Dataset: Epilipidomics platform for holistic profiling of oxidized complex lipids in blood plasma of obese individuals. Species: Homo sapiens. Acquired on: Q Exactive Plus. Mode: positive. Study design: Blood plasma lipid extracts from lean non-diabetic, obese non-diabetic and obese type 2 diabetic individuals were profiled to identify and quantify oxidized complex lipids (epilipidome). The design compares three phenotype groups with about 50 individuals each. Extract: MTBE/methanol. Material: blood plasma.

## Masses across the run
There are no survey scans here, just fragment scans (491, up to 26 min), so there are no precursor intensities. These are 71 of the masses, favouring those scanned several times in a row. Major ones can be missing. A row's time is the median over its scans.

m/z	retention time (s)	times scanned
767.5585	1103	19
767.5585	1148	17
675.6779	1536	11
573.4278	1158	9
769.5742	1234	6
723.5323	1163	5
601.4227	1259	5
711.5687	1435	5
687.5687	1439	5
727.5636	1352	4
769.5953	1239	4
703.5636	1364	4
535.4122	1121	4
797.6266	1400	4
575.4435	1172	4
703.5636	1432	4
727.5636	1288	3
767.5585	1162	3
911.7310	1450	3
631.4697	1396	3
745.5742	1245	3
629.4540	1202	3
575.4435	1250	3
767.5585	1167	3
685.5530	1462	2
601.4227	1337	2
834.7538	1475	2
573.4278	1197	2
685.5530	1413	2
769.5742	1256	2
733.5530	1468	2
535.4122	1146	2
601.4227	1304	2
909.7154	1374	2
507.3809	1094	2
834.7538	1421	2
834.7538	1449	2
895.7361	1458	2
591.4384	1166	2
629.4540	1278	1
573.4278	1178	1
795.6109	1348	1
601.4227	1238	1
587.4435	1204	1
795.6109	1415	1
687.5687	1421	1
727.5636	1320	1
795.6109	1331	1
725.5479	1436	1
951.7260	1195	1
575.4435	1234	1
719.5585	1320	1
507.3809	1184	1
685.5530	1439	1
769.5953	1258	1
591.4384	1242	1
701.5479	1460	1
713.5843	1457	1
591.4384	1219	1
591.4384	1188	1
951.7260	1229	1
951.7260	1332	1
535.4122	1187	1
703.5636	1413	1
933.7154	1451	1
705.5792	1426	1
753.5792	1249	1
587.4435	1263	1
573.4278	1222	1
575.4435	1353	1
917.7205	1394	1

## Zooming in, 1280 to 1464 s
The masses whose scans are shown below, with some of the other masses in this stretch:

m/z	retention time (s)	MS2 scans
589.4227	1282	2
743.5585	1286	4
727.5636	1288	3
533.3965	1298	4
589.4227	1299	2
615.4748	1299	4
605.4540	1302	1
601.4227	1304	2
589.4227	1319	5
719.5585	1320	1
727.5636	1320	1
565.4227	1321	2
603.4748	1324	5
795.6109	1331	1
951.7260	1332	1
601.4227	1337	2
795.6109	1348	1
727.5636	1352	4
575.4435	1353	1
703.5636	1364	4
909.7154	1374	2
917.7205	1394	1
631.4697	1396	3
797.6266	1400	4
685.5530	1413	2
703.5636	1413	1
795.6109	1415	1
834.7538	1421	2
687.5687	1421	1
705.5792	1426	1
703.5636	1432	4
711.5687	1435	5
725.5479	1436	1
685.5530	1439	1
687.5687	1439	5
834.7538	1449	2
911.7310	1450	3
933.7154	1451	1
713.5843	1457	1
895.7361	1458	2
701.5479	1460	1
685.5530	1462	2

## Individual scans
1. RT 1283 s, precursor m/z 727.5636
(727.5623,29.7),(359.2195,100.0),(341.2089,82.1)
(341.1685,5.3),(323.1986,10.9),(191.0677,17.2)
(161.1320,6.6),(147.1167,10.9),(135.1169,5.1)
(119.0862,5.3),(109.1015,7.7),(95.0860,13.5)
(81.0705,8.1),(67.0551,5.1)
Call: Tentative composition C47H76NaO4+.

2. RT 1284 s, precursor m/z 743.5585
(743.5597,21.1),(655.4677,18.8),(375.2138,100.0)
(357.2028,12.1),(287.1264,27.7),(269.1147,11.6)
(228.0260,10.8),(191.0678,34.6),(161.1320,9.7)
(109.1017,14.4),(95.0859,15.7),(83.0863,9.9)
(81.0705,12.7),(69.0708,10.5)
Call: Tentative composition C47H76NaO5+.

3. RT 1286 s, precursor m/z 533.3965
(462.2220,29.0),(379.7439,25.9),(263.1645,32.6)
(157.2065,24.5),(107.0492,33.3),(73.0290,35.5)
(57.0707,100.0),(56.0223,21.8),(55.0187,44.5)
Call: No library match. No formula scored well. Small ions: 107.0492 C7H7O+, 73.0290 C3H5O2+.

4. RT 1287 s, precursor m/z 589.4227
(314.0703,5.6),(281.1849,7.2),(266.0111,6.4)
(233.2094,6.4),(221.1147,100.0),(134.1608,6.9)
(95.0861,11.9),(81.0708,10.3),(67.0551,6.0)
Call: Tentative composition C32H62O7P+. This scan alone may not settle the call. Much of the strong signal is not assigned to this ion.

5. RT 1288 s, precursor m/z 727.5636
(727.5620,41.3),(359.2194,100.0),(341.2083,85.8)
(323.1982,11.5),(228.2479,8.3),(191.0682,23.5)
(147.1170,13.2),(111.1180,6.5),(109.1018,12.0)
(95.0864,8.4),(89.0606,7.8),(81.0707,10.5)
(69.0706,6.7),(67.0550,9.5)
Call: Tentative composition C47H76NaO4+.

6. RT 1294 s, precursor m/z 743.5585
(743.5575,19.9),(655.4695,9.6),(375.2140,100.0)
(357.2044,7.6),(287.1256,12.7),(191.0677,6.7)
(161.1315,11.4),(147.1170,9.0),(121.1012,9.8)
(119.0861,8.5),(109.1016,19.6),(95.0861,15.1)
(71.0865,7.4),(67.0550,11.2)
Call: Tentative composition C47H76NaO5+.

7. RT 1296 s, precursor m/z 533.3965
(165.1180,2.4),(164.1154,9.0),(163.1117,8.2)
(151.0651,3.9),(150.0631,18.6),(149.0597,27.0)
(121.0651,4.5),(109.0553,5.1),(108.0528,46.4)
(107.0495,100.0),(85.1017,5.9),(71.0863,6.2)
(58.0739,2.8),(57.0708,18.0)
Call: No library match. No formula scored well. Small ions: 107.0495 C7H7O+, 85.1017 C6H13+, 71.0863 C5H11+.

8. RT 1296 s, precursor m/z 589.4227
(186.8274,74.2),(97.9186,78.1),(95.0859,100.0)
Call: Tentative composition C32H62O7P+. This scan alone may not settle the call.

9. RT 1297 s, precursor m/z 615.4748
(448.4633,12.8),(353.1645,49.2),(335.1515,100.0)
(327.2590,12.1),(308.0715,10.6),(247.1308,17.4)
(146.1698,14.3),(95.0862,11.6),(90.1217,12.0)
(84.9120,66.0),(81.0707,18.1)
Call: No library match. No formula scored well. Small ions: 95.0862 C7H11+, 81.0707 C6H9+.

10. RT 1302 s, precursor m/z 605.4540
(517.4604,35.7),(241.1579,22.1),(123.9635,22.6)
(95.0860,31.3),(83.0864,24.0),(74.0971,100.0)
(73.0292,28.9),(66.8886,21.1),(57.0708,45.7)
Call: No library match. No formula scored well. Small ions: 95.0860 C7H11+, 74.0971 C4H12N+, 73.0292 C3H5O2+.

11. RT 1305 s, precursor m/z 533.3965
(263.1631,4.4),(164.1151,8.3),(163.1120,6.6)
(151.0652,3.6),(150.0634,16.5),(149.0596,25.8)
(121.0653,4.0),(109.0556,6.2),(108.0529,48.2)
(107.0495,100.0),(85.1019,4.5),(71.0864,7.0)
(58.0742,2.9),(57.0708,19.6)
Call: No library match. No formula scored well. Small ions: 163.1120 C11H15O+, 107.0495 C7H7O+.

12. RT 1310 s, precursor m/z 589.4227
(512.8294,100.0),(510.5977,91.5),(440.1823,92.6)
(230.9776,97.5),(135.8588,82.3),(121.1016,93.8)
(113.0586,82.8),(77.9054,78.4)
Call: Tentative composition C32H62O7P+. This scan alone may not settle the call.

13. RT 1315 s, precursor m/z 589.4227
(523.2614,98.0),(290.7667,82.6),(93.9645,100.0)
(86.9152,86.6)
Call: Tentative composition C32H62O7P+. This scan alone may not settle the call.

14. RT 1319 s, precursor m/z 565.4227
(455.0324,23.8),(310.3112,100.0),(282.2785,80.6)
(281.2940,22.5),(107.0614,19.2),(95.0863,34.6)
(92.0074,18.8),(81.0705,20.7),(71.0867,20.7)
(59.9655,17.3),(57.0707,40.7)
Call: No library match. No formula scored well. Small ions: 95.0863 C7H11+, 81.0705 C6H9+.

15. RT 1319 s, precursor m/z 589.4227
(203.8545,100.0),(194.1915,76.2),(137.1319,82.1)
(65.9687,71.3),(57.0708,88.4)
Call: Tentative composition C32H62O7P+. This scan alone may not settle the call.

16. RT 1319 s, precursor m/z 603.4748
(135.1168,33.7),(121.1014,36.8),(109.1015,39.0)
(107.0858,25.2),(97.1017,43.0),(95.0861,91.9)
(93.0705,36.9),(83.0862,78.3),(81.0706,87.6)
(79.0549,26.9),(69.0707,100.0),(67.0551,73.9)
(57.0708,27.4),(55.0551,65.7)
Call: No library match. No formula scored well. Small ions: 121.1014 C9H13+, 109.1015 C8H13+, 107.0858 C8H11+, 97.1017 C7H13+, 95.0861 C7H11+, 93.0705 C7H9+, 83.0862 C6H11+, 81.0706 C6H9+, 79.0549 C6H7+.

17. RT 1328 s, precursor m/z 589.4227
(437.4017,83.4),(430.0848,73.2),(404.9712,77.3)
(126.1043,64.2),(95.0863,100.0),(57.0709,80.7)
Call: A weak lead: PA 29:0, C32H63O8P, [M+H-H2O]+. This scan alone may not settle the call. (p = 0.68).
Peak formulas, by exact mass:
  437.4017 C28H53O3+ (C4H9O4P lost)
  95.0863 C7H11+
  57.0709 C4H9+

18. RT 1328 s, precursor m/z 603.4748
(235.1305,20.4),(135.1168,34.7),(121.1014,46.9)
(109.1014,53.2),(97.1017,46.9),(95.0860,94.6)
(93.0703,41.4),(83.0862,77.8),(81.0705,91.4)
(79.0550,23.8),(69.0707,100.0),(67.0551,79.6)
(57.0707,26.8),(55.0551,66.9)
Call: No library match. No formula scored well. Small ions: 121.1014 C9H13+, 109.1014 C8H13+, 97.1017 C7H13+, 95.0860 C7H11+, 93.0703 C7H9+, 83.0862 C6H11+, 81.0705 C6H9+, 79.0550 C6H7+.

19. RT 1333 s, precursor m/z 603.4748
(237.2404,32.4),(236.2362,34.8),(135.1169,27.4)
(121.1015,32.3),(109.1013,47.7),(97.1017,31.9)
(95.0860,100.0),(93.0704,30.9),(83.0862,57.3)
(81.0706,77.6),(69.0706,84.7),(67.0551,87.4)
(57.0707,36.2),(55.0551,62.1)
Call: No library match. No formula scored well. Small ions: 121.1015 C9H13+, 109.1013 C8H13+, 97.1017 C7H13+, 95.0860 C7H11+, 93.0704 C7H9+, 83.0862 C6H11+, 81.0706 C6H9+, 69.0706 C5H9+.

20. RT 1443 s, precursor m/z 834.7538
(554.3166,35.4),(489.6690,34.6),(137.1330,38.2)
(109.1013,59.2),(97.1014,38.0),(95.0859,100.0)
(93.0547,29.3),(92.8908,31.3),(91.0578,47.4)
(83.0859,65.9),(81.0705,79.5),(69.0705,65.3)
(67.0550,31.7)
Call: C52H100NO6+; most likely C52H96O6 as [M+NH4]+. No structure assigned. (p = 0.99).
Peak formulas, by exact mass:
  137.1330 C10H17+
  109.1013 C8H13+
  97.1014 C7H13+
  95.0859 C7H11+
  93.0547 C3H9O3+
  83.0859 C6H11+
  81.0705 C6H9+
  69.0705 C5H9+
  67.0550 C5H7+

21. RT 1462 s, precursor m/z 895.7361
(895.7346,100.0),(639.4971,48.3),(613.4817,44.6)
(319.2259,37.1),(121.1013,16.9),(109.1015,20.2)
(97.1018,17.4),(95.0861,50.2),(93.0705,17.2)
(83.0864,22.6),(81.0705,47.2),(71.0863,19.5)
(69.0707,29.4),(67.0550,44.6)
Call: Tentative composition C55H100NaO7+.
Peak formulas, by exact mass:
  895.7346 precursor
  639.4971 C39H68NaO5+
  613.4817 C37H66NaO5+
  319.2259 C18H32NaO3+
  121.1013 C9H13+
  109.1015 C8H13+
  97.1018 C7H13+
  95.0861 C7H11+
  93.0705 C7H9+
  83.0864 C6H11+
  81.0705 C6H9+
  71.0863 C5H11+
  69.0707 C5H9+
  67.0550 C5H7+

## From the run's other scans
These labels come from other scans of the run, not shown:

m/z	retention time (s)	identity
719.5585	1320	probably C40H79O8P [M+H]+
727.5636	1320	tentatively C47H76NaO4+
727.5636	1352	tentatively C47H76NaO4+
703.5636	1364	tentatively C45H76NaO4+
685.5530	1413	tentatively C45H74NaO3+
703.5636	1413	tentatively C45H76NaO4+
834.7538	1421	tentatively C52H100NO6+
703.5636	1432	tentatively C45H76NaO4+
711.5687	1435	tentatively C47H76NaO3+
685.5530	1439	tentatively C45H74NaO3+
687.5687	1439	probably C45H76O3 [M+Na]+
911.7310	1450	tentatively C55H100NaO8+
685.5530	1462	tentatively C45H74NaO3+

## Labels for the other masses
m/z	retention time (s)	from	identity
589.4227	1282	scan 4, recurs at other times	tentatively C32H62O7P+ (the spectrum may be mixed) (perhaps background, or a peak's tail)
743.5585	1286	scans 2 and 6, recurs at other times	tentatively C47H76NaO5+ (perhaps background, or a peak's tail)
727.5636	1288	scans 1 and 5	tentatively C47H76NaO4+
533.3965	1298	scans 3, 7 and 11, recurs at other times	no label (perhaps background, or a peak's tail)
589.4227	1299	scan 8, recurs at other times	tentatively C32H62O7P+ (perhaps background, or a peak's tail)
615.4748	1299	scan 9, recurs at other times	no label (perhaps background, or a peak's tail)
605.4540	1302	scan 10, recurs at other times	no label (perhaps background, or a peak's tail)
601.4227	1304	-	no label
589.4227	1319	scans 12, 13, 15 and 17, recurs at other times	tentatively PA 29:0, C32H63O8P [M+H-H2O]+ (perhaps background, or a peak's tail)
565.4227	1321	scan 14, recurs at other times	no label (perhaps background, or a peak's tail)
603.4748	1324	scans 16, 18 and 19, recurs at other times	no label (perhaps background, or a peak's tail)
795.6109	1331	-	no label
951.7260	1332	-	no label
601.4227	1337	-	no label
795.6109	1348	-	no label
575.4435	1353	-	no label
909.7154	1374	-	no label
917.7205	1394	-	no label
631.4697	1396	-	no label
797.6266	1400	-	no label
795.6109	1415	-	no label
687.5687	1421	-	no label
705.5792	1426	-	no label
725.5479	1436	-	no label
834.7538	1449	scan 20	probably C52H96O6 [M+NH4]+
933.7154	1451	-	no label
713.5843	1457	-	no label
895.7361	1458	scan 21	tentatively C55H100NaO7+
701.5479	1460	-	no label